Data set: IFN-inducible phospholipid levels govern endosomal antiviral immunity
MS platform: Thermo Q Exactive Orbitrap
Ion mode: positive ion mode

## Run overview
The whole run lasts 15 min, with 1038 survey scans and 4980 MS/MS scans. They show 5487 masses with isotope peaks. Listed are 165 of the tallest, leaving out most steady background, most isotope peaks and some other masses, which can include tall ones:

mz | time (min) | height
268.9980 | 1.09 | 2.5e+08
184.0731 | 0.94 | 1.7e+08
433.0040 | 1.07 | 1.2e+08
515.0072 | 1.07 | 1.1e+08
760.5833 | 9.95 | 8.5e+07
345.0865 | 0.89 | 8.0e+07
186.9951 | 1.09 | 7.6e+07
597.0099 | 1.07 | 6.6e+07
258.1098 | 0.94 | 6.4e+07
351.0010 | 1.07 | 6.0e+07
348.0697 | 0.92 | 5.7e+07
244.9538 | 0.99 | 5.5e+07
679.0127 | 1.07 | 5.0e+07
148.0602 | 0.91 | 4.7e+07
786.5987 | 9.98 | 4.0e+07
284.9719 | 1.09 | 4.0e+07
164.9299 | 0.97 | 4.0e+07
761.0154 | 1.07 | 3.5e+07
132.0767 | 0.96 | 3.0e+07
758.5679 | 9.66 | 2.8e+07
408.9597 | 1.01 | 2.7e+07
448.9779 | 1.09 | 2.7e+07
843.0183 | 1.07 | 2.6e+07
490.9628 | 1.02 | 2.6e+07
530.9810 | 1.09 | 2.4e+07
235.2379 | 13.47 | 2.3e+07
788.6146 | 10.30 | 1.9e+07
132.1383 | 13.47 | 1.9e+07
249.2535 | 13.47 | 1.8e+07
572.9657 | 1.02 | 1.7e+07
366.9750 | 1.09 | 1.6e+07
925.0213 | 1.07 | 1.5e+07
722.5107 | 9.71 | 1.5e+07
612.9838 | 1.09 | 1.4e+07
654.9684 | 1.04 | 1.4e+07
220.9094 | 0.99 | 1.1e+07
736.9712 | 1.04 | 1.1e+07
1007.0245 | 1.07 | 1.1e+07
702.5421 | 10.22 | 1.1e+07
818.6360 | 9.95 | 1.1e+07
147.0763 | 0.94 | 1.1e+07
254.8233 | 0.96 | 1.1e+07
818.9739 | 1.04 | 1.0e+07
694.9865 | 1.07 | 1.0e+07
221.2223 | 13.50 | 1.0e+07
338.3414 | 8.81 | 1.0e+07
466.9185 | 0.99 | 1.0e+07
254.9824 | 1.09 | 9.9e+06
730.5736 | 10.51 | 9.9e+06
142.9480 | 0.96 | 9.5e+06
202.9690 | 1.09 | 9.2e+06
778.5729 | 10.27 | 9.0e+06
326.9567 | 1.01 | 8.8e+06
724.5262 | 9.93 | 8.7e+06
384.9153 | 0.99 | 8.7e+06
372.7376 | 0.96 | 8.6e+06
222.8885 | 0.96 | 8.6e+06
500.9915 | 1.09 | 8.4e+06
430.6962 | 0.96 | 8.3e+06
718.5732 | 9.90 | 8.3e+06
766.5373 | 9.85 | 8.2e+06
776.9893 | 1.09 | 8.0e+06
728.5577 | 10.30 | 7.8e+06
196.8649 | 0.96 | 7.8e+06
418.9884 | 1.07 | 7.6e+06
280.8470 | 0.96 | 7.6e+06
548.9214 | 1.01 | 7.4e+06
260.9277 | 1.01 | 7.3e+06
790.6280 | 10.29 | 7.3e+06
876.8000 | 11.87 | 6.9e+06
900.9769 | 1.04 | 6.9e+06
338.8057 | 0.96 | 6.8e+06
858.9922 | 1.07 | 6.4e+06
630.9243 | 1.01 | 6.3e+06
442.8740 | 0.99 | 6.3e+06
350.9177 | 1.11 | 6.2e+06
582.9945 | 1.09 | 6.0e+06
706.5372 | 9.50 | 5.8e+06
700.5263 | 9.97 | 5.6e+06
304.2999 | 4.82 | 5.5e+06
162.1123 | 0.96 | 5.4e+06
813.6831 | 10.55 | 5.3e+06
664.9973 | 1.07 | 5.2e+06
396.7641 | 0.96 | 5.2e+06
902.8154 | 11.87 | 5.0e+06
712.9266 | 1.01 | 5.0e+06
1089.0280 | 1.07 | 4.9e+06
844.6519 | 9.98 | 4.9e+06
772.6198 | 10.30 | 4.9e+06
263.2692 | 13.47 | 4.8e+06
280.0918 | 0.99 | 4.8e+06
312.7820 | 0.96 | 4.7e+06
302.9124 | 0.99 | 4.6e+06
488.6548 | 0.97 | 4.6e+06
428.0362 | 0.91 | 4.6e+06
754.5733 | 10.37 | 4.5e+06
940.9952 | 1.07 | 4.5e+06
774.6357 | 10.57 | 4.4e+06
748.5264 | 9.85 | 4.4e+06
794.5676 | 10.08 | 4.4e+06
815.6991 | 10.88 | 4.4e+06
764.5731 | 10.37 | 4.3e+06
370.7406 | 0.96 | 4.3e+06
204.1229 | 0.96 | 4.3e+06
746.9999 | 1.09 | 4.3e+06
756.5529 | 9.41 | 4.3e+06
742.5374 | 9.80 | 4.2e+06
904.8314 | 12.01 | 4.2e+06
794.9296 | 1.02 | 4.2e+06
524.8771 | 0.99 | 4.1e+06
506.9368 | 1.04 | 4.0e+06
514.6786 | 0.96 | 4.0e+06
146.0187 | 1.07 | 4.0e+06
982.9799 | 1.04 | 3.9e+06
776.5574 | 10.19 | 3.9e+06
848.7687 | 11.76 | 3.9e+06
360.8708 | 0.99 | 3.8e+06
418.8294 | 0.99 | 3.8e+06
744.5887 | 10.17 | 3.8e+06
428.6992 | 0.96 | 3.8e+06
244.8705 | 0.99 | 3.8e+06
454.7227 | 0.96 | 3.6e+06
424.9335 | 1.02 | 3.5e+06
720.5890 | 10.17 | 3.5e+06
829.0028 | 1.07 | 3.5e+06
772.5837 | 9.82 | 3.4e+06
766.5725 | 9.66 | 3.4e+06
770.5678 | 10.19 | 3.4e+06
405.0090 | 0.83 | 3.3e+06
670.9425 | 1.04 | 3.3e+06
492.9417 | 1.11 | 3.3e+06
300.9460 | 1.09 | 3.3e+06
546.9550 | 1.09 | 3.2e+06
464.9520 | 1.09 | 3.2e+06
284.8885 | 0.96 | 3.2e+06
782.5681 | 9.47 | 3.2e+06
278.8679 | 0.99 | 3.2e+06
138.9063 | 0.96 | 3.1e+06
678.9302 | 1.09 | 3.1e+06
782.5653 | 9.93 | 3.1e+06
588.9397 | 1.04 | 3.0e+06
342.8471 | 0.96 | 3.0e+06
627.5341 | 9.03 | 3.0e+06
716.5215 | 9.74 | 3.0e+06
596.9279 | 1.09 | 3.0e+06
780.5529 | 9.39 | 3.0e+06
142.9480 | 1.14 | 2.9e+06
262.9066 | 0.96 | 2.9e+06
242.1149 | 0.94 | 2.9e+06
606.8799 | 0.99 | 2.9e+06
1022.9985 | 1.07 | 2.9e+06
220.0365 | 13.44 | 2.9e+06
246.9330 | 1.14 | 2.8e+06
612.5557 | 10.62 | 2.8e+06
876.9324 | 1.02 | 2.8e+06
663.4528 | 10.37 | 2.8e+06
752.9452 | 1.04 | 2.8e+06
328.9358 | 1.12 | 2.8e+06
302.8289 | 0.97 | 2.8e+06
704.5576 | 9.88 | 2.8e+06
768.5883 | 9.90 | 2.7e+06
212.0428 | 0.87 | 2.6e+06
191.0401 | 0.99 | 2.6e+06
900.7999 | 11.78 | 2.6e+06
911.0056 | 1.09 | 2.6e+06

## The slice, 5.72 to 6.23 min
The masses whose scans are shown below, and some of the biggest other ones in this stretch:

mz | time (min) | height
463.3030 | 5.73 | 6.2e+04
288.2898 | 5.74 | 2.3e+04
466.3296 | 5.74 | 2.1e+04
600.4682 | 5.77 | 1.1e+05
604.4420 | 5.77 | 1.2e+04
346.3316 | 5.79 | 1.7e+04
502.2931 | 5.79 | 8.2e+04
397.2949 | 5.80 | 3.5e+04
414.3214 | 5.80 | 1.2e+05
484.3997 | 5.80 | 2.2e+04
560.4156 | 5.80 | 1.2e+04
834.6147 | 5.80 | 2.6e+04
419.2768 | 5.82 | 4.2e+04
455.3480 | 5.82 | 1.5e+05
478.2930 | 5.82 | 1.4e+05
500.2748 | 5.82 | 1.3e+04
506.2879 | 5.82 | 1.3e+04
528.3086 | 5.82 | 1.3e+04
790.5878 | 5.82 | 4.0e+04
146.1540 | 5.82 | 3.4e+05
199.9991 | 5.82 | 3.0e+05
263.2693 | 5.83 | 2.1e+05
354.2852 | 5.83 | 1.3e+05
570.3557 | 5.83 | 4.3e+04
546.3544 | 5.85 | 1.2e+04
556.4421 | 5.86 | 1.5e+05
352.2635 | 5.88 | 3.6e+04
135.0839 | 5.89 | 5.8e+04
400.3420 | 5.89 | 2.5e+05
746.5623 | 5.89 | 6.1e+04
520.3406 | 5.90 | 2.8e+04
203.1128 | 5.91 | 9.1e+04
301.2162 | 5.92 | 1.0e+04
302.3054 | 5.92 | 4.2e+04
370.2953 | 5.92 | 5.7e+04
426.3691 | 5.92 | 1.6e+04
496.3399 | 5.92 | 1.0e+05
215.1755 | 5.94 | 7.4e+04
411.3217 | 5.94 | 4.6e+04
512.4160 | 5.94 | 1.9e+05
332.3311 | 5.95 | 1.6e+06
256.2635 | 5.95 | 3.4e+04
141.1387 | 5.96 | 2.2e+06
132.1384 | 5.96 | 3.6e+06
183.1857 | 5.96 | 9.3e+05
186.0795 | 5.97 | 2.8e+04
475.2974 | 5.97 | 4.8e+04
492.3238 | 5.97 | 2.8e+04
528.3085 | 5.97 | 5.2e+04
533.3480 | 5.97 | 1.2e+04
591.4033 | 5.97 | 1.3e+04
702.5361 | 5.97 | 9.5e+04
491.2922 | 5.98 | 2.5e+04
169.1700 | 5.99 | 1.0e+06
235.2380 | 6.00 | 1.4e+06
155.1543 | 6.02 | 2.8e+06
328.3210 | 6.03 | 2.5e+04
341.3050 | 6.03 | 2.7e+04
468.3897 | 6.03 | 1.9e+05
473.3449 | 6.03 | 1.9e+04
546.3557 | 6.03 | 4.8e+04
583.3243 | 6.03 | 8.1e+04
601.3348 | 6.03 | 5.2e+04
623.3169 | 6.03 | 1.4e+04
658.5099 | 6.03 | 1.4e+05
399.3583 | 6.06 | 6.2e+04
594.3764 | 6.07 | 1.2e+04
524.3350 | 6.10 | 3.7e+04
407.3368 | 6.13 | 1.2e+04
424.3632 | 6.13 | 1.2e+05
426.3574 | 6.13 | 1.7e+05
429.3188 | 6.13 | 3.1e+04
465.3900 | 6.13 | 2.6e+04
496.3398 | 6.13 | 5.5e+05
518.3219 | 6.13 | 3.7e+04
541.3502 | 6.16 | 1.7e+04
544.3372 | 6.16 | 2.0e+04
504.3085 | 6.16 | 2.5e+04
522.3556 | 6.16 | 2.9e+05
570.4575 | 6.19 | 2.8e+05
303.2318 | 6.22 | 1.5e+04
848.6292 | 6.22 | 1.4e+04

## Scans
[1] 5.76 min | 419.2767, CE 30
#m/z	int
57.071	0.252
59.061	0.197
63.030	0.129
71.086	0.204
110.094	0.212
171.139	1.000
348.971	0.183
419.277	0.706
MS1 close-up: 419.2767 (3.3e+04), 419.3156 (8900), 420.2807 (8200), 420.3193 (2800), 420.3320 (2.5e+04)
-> Ion C23H40NaO5+, likely [M+Na]+ of C23H40O5; structure open. Another ion of the same compound would help confirm this. Confidence 0.92.
Peaks:
  419.277 = C23H40NaO5+ (precursor)
  171.139 = C10H19O2+
  71.086 = C5H11+
  57.071 = C4H9+

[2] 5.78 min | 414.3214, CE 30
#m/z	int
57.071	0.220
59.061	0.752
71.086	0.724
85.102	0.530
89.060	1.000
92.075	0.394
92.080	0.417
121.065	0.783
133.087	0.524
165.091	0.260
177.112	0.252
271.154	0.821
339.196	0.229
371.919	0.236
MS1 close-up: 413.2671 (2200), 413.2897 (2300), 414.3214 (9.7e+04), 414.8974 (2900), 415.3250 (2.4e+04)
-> Appears at about the same time as scan 1, and together they fit one molecule, C23H40O5, as [M+Na]+ there and [M+NH4]+ here. So this ion is probably C23H44NO5+.
Peaks:
  271.154 = C14H23O5+
  165.091 = C10H13O2+
  121.065 = C8H9O+
  85.102 = C6H13+
  71.086 = C5H11+
  57.071 = C4H9+

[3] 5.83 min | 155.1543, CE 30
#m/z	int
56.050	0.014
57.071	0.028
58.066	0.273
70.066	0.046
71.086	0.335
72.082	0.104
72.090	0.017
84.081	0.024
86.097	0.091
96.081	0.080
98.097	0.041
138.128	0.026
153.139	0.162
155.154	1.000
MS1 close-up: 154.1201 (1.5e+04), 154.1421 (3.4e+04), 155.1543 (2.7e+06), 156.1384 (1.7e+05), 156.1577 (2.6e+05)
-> Composition C9H19N2+; not identified further. Confidence 0.98.
Peaks:
  155.154 = C9H19N2+ (precursor)
  138.128 = C9H16N+
  98.097 = C6H12N+
  96.081 = C6H10N+
  86.097 = C5H12N+
  84.081 = C5H10N+
  72.082 = C4H10N+
  71.086 = C5H11+
  70.066 = C4H8N+
  58.066 = C3H8N+
  57.071 = C4H9+
  56.050 = C3H6N+

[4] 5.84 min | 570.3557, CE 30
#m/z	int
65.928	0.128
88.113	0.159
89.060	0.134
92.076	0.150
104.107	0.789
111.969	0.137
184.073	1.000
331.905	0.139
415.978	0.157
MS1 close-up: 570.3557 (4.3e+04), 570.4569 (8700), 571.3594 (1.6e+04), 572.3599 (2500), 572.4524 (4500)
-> [M+H]+ of LPC 22:5, C30H52NO7P (rule-based lipid annotation).
Peaks:
  184.073 = C5H15NO4P+
  104.107 = C5H14NO+
  88.113 = C5H14N+

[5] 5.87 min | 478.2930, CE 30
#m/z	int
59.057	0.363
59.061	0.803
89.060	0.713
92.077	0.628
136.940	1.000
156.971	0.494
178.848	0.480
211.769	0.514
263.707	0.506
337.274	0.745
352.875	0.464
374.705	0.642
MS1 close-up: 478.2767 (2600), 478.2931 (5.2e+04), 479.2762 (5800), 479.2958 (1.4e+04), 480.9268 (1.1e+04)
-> Lipid: LPE 18:2 (C23H44NO7P, [M+H]+).
Peaks:
  337.274 = C21H37O3+
  89.060 = C4H9O2+

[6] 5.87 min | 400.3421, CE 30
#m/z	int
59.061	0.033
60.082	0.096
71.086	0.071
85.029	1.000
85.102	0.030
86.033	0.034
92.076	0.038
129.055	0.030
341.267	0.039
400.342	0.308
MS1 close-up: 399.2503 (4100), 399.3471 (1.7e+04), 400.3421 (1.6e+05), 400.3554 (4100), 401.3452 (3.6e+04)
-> Composition C23H46NO4+; not identified further. Confidence 1.00. Class: Fatty Acyls.
Peaks:
  400.342 = C23H46NO4+ (precursor)
  85.029 = C4H5O2+
  71.086 = C5H11+
  60.082 = C3H10N+

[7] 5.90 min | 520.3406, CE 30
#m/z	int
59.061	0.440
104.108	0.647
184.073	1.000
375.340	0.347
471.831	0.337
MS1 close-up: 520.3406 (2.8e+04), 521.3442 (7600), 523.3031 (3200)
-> Lipid: LPC 18:2 (C26H50NO7P, [M+H]+).
Peaks:
  184.073 = C5H15NO4P+
  104.108 = C5H14NO+

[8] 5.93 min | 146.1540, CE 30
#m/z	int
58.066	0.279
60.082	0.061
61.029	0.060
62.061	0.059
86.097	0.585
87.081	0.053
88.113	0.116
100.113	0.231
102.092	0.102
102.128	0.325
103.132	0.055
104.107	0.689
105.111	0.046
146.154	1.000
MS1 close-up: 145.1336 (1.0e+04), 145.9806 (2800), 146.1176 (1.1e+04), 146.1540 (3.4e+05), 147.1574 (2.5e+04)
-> Composition C8H20NO+; not identified further. Confidence 0.93. Class: Organonitrogen compounds.
Peaks:
  146.154 = C8H20NO+ (precursor)
  104.107 = C5H14NO+
  102.128 = C6H16N+
  102.092 = C5H12NO+
  100.113 = C6H14N+
  88.113 = C5H14N+
  87.081 = C5H11O+
  86.097 = C5H12N+
  62.061 = C2H8NO+
  60.082 = C3H10N+
  58.066 = C3H8N+

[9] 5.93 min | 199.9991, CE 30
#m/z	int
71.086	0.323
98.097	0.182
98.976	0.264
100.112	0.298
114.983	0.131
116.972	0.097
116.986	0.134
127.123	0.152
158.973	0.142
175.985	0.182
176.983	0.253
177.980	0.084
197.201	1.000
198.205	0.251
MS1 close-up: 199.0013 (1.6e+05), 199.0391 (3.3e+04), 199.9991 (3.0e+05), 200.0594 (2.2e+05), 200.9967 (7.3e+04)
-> No annotation. The spectrum may be mixed.

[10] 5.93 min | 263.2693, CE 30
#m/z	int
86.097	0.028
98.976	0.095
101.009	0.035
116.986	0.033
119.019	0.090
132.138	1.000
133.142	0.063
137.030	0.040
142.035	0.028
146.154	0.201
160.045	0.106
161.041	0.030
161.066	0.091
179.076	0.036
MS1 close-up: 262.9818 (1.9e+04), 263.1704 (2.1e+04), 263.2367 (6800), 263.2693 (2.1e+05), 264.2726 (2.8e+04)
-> Best ion formula, uncertain: C14H35N2O2+. Another ion of the same compound would help confirm this. Confidence 0.72.
Peaks:
  146.154 = C8H20NO+
  132.138 = C7H18NO+

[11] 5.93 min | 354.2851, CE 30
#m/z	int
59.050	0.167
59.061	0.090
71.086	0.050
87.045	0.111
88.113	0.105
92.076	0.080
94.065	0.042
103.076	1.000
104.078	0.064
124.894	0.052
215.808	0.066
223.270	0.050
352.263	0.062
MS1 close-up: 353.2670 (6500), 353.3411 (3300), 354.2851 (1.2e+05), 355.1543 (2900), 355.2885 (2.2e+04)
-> Ion C17H40NO6+, likely [M+NH4]+ of C17H36O6; structure open. Confidence 0.88. Class: Organooxygen compounds. This scan alone may not settle the call.
Peaks:
  103.076 = C5H11O2+
  87.045 = C4H7O2+
  71.086 = C5H11+
  59.050 = C3H7O+
Possible structures for C17H36O6 [M+NH4]+ (probability):
  CCCCOCCOCCOCOCCOCCOCCCC (0.38)
  something else (0.62)

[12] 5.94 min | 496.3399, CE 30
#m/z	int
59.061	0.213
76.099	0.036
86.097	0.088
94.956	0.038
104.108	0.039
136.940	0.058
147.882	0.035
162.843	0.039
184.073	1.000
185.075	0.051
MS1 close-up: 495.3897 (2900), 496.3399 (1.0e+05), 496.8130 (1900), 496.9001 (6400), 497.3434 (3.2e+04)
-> Lipid: LPC 16:0 (C24H50NO7P, [M+H]+).
Peaks:
  184.073 = C5H15NO4P+
  86.097 = C5H12N+

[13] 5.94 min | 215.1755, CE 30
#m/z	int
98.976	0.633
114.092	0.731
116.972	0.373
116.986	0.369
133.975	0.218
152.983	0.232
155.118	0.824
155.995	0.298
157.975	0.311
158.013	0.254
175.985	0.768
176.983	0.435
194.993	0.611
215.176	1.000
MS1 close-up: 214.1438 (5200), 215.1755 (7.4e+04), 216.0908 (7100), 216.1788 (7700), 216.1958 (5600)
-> By mass alone: 155.118 C8H15N2O+, 114.092 C6H12NO+.

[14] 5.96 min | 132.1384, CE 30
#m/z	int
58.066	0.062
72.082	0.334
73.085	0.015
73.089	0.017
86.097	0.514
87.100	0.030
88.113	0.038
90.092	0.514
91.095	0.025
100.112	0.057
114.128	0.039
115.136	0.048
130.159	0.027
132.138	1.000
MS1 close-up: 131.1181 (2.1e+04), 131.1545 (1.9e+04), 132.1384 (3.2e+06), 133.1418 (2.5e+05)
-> Composition C7H18NO+; not identified further. Confidence 1.00. Class: Organonitrogen compounds.
Peaks:
  132.138 = C7H18NO+ (precursor)
  114.128 = C7H16N+
  100.112 = C6H14N+
  90.092 = C4H12NO+
  88.113 = C5H14N+
  86.097 = C5H12N+
  72.082 = C4H10N+
  58.066 = C3H8N+

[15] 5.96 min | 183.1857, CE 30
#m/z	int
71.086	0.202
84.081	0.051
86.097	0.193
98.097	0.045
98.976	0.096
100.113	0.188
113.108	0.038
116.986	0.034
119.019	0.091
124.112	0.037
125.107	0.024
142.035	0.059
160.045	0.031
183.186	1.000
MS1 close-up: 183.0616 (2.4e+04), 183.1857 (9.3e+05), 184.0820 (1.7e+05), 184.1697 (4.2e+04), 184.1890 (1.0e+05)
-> Ion C11H23N2+, likely [M+H]+ of C11H22N2; structure open. Confidence 0.82.
Peaks:
  183.186 = C11H23N2+ (precursor)
  125.107 = C7H13N2+
  124.112 = C8H14N+
  113.108 = C6H13N2+
  100.113 = C6H14N+
  98.097 = C6H12N+
  86.097 = C5H12N+
  84.081 = C5H10N+
  71.086 = C5H11+

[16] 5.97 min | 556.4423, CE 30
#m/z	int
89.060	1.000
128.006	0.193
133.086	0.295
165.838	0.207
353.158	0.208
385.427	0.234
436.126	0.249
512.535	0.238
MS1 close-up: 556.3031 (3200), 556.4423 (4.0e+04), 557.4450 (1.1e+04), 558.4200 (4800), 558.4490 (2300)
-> Best ion formula, uncertain: C28H62NO9+.

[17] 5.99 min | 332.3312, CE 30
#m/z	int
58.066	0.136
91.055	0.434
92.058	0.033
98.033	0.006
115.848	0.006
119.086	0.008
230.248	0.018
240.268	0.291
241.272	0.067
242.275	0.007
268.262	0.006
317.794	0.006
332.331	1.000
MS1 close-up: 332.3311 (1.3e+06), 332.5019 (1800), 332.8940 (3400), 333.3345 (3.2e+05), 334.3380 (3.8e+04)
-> Benzyl-dimethyl-tetradecylammonium, CCCCCCCCCCCCCC[N+](C)(C)Cc1ccccc1 or a close isomer (C23H42N, [M]+). Confidence 0.97. Class: Benzene and substituted derivatives.
Peaks:
  332.331 = C23H42N+ (precursor)
  91.055 = C7H7+
  58.066 = C3H8N+

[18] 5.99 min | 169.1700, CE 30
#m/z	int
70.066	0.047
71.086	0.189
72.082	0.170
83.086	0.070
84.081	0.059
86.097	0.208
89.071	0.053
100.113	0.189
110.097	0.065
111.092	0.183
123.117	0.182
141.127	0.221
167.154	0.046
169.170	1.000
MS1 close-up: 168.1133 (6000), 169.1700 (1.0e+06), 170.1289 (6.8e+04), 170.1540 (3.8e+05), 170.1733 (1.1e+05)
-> Best ion formula, uncertain: C10H21N2+. Confidence 0.56.
Peaks:
  169.170 = C10H21N2+ (precursor)
  123.117 = C9H15+
  111.092 = C6H11N2+
  110.097 = C7H12N+
  100.113 = C6H14N+
  86.097 = C5H12N+
  84.081 = C5H10N+
  83.086 = C6H11+
  72.082 = C4H10N+
  71.086 = C5H11+
  70.066 = C4H8N+

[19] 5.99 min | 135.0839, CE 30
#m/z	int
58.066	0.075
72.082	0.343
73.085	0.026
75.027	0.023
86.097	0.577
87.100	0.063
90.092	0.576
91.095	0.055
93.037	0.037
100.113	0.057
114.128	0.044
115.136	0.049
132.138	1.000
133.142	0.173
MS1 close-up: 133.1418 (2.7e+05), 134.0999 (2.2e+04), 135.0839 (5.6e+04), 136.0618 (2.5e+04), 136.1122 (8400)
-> By mass alone: 72.082 C4H10N+.

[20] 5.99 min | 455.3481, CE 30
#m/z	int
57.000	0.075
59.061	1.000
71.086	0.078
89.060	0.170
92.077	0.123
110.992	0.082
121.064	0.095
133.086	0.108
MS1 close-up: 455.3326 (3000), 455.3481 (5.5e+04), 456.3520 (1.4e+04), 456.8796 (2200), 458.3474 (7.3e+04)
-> By mass alone: 133.086 C6H13O3+, 89.060 C4H9O2+. Often a marker: 89.060 (polyethylene glycol unit); isomers are possible.

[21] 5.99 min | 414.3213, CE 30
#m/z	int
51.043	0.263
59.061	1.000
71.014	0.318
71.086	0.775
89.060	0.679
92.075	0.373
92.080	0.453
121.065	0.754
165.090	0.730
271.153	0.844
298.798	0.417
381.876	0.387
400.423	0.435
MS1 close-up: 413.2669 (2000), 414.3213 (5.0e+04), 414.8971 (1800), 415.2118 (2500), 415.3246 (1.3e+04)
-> This mass peaks at the same time as that of scan 1, and together they fit one molecule, C23H40O5, as [M+Na]+ there and [M+NH4]+ here. That would make the ion C23H44NO5+.

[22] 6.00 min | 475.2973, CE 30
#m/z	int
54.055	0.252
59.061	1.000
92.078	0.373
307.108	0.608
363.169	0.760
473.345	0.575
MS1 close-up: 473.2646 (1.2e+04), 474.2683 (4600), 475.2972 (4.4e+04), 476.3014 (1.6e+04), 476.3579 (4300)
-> Composition C28H44O4P+; not identified further. This scan alone may not settle the call. Much of the strong signal is not assigned to this ion.

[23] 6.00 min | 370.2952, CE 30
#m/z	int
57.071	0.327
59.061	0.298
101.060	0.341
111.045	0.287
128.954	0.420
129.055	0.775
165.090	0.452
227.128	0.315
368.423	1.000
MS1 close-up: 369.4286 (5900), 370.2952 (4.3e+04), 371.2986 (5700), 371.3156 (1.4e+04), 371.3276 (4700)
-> Best ion formula, uncertain: C21H40NO4+.

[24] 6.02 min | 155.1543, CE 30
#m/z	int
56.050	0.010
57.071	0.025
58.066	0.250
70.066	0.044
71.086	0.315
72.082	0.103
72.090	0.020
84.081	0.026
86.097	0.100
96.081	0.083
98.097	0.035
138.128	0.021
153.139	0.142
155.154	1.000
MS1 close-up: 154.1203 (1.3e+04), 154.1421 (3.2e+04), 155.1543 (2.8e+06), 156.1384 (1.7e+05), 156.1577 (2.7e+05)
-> Composition C9H19N2+; not identified further. Confidence 0.98.
Peaks:
  155.154 = C9H19N2+ (precursor)
  138.128 = C9H16N+
  98.097 = C6H12N+
  96.081 = C6H10N+
  86.097 = C5H12N+
  84.081 = C5H10N+
  72.082 = C4H10N+
  71.086 = C5H11+
  70.066 = C4H8N+
  58.066 = C3H8N+
  57.071 = C4H9+

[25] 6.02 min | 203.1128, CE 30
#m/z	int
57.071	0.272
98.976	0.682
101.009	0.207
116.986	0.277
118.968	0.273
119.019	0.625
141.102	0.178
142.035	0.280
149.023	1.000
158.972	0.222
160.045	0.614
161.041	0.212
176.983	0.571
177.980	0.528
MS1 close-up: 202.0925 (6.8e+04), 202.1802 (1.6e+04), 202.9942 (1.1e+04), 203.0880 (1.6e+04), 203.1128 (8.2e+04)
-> Not annotated.

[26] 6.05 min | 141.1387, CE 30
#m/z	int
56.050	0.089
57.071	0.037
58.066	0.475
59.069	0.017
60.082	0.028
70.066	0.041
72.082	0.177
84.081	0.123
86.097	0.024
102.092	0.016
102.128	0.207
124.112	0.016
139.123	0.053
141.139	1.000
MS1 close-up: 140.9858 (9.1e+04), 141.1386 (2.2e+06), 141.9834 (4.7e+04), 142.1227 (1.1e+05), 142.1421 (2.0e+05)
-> Ion C8H17N2+, likely [M+H]+ of C8H16N2; structure open. Confidence 0.72.
Peaks:
  141.139 = C8H17N2+ (precursor)
  102.128 = C6H16N+
  86.097 = C5H12N+
  84.081 = C5H10N+
  72.082 = C4H10N+
  70.066 = C4H8N+
  60.082 = C3H10N+
  58.066 = C3H8N+
  57.071 = C4H9+
  56.050 = C3H6N+

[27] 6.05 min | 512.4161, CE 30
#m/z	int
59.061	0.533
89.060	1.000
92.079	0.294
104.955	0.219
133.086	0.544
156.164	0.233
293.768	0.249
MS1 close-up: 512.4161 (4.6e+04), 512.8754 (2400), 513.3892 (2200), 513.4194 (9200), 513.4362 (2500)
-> Ion C26H58NO8+, likely [M+NH4]+ of C26H54O8; structure open. Confidence 0.89. Class: Organooxygen compounds. This scan alone may not settle the call.
Peaks:
  133.086 = C6H13O3+
  89.060 = C4H9O2+
Possible structures for C26H54O8 [M+NH4]+ (probability):
  Dodecylheptaglycol, CCCCCCCCCCCCOCCOCCOCCOCCOCCOCCOCCO (0.41)
  something else (0.59)

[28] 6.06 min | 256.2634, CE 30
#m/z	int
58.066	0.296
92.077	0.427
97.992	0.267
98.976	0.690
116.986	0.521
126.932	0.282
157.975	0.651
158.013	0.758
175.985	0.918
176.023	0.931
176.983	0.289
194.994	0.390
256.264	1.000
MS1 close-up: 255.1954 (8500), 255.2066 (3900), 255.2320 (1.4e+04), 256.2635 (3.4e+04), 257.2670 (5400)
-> Best ion formula, uncertain: C16H34NO+. Another ion of the same compound would help confirm this. Much of the strong signal is not assigned to this ion.

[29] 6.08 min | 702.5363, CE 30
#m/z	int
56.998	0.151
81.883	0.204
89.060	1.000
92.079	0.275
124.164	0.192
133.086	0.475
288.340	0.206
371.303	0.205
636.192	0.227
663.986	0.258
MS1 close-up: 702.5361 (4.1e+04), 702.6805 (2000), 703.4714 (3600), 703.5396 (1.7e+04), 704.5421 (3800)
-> Best ion formula, uncertain: C35H76NO12+. This scan alone may not settle the call. Confidence 0.72.
Peaks:
  133.086 = C6H13O3+
  89.060 = C4H9O2+
  56.998 = C2HO2+

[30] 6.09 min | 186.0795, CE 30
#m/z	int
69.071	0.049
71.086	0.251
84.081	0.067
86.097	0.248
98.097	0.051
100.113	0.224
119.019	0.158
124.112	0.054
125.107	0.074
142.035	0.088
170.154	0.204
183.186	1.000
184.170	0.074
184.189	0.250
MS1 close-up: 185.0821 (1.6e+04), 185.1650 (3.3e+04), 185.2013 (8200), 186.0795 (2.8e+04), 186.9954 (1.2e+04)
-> By mass alone: 125.107 C7H13N2+, 98.097 C6H12N+, 84.081 C5H10N+, 71.086 C5H11+.

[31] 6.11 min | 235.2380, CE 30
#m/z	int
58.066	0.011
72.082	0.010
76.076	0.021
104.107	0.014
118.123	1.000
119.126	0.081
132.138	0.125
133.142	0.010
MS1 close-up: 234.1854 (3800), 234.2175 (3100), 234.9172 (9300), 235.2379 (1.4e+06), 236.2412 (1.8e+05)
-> Best ion formula, uncertain: C12H31N2O2+. This spectrum alone may not be enough to confirm it. Confidence 0.67.
Peaks:
  132.138 = C7H18NO+
  118.123 = C6H16NO+

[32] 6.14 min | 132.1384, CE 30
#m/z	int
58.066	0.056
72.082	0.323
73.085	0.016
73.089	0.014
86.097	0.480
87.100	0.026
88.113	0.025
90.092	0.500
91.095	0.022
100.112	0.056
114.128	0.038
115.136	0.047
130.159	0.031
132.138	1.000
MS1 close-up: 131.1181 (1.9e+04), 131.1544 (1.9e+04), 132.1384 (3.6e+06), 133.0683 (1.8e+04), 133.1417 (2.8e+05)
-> Composition C7H18NO+; not identified further. Confidence 1.00. Class: Organonitrogen compounds.
Peaks:
  132.138 = C7H18NO+ (precursor)
  114.128 = C7H16N+
  100.112 = C6H14N+
  90.092 = C4H12NO+
  88.113 = C5H14N+
  86.097 = C5H12N+
  72.082 = C4H10N+
  58.066 = C3H8N+

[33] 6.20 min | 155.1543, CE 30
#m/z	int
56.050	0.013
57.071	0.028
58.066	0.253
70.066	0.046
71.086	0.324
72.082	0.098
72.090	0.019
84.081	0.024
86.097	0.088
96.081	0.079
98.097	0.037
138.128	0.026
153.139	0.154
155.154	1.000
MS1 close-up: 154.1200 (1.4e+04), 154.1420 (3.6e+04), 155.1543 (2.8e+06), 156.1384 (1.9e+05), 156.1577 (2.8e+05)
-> Composition C9H19N2+; not identified further. Confidence 0.98.
Peaks:
  155.154 = C9H19N2+ (precursor)
  138.128 = C9H16N+
  98.097 = C6H12N+
  96.081 = C6H10N+
  86.097 = C5H12N+
  84.081 = C5H10N+
  72.082 = C4H10N+
  71.086 = C5H11+
  70.066 = C4H8N+
  58.066 = C3H8N+
  57.071 = C4H9+
  56.050 = C3H6N+

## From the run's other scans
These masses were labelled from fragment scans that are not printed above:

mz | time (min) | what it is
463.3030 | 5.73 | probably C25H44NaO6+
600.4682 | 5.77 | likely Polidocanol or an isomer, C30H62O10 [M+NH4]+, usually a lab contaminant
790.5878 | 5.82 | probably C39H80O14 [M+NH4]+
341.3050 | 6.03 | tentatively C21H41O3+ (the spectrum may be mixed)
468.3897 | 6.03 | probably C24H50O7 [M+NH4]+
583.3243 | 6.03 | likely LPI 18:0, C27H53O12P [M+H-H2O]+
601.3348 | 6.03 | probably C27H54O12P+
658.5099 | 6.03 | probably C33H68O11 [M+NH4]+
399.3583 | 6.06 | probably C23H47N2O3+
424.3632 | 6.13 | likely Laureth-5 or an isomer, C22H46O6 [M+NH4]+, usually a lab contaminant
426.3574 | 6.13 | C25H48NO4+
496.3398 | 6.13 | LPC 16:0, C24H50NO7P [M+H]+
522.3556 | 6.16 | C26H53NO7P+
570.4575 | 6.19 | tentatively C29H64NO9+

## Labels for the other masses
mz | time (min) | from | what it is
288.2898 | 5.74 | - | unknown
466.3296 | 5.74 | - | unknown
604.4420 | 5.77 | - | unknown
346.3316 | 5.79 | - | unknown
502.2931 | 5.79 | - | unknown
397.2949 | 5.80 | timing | probably [M+H]+ of the molecule that gives 414.3214 (C23H40O5)
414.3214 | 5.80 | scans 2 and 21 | probably C23H40O5 [M+NH4]+
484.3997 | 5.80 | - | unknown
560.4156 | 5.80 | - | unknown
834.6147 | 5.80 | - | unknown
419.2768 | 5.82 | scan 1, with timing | probably [M+Na]+ of the molecule that gives 414.3214 (C23H40O5)
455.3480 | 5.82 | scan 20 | unknown
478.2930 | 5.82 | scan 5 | LPE 18:2, C23H44NO7P [M+H]+
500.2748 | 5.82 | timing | probably [M+Na]+ of the molecule that gives 478.2930 (LPE 18:2)
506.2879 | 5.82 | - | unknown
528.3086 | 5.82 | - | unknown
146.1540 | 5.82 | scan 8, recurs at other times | C8H20NO+ (perhaps background, or a peak's tail)
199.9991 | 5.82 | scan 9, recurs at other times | unknown (perhaps background, or a peak's tail)
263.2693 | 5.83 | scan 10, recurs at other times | tentatively C14H35N2O2+ (perhaps background, or a peak's tail)
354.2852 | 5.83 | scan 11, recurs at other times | probably C17H36O6 [M+NH4]+ (perhaps background, or a peak's tail)
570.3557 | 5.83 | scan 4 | LPC 22:5, C30H52NO7P [M+H]+
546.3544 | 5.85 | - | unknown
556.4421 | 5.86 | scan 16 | tentatively C28H62NO9+
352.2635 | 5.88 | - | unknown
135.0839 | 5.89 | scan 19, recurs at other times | unknown (perhaps background, or a peak's tail)
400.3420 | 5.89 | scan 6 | C23H46NO4+
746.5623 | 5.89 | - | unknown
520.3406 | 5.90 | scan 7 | LPC 18:2, C26H50NO7P [M+H]+
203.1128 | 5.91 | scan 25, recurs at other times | unknown (perhaps background, or a peak's tail)
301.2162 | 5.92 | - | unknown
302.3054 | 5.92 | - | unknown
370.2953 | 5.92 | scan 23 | tentatively C21H40NO4+
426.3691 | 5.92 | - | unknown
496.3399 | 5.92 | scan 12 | LPC 16:0, C24H50NO7P [M+H]+
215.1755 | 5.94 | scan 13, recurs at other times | unknown (perhaps background, or a peak's tail)
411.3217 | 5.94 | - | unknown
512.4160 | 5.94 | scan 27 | probably C26H54O8 [M+NH4]+
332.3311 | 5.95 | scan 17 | Benzyl-dimethyl-tetradecylammonium or an isomer, C23H42N [M]+, usually a lab contaminant
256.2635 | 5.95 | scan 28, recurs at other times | tentatively C16H34NO+ (the spectrum may be mixed) (perhaps background, or a peak's tail)
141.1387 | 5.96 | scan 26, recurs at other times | probably C8H16N2 [M+H]+ (perhaps background, or a peak's tail)
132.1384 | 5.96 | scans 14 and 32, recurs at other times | C7H18NO+ (perhaps background, or a peak's tail)
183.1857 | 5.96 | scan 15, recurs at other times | probably C11H22N2 [M+H]+ (perhaps background, or a peak's tail)
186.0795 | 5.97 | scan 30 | unknown
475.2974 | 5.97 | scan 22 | probably C28H44O4P+ (the spectrum may be mixed)
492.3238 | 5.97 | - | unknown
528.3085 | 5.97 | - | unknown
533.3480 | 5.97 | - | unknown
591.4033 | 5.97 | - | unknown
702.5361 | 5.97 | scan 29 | tentatively C35H76NO12+
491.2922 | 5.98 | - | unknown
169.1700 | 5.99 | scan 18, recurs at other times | tentatively C10H21N2+ (perhaps background, or a peak's tail)
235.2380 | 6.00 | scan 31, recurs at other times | tentatively C12H31N2O2+ (perhaps background, or a peak's tail)
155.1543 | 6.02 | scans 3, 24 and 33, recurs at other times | C9H19N2+ (perhaps background, or a peak's tail)
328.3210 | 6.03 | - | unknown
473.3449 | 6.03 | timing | probably [M+Na]+ of the molecule that gives 468.3897 (C24H50O7)
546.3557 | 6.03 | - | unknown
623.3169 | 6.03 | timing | probably [M+Na]+ of the molecule that gives 583.3243 (likely LPI 18:0)
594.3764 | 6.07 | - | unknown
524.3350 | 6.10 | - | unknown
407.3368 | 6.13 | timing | probably [M+H]+ of the molecule that gives 424.3632 (likely Laureth-5 or an isomer), usually a lab contaminant
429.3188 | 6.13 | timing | probably [M+Na]+ of the molecule that gives 424.3632 (likely Laureth-5 or an isomer), usually a lab contaminant
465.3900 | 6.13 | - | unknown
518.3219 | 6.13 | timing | probably [M+Na]+ of the molecule that gives 496.3398 (LPC 16:0)
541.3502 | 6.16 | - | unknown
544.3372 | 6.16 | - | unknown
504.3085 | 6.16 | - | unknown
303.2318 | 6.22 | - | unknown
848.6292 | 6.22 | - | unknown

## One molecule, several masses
- At 5.80 min, 3 masses probably come from one molecule, C23H40O5: 414.3214 [M+NH4]+, 397.2949 [M+H]+ and 419.2768 [M+Na]+.
- At 5.82 min, 2 masses probably come from one molecule, LPE 18:2 (C23H44NO7P): 478.2930 [M+H]+ and 500.2748 [M+Na]+.
- At 6.03 min, 2 masses probably come from one molecule, likely LPI 18:0 (C27H53O12P): 583.3243 [M+H-H2O]+ and 623.3169 [M+Na]+.
- At 6.03 min, 2 masses probably come from one molecule, C24H50O7: 468.3897 [M+NH4]+ and 473.3449 [M+Na]+.
- At 6.13 min, 2 masses probably come from one molecule, LPC 16:0 (C24H50NO7P): 496.3398 [M+H]+ and 518.3219 [M+Na]+.
- At 6.13 min, 3 masses probably come from one molecule, likely Laureth-5 or an isomer (C22H46O6), usually a lab contaminant: 424.3632 [M+NH4]+, 407.3368 [M+H]+ and 429.3188 [M+Na]+.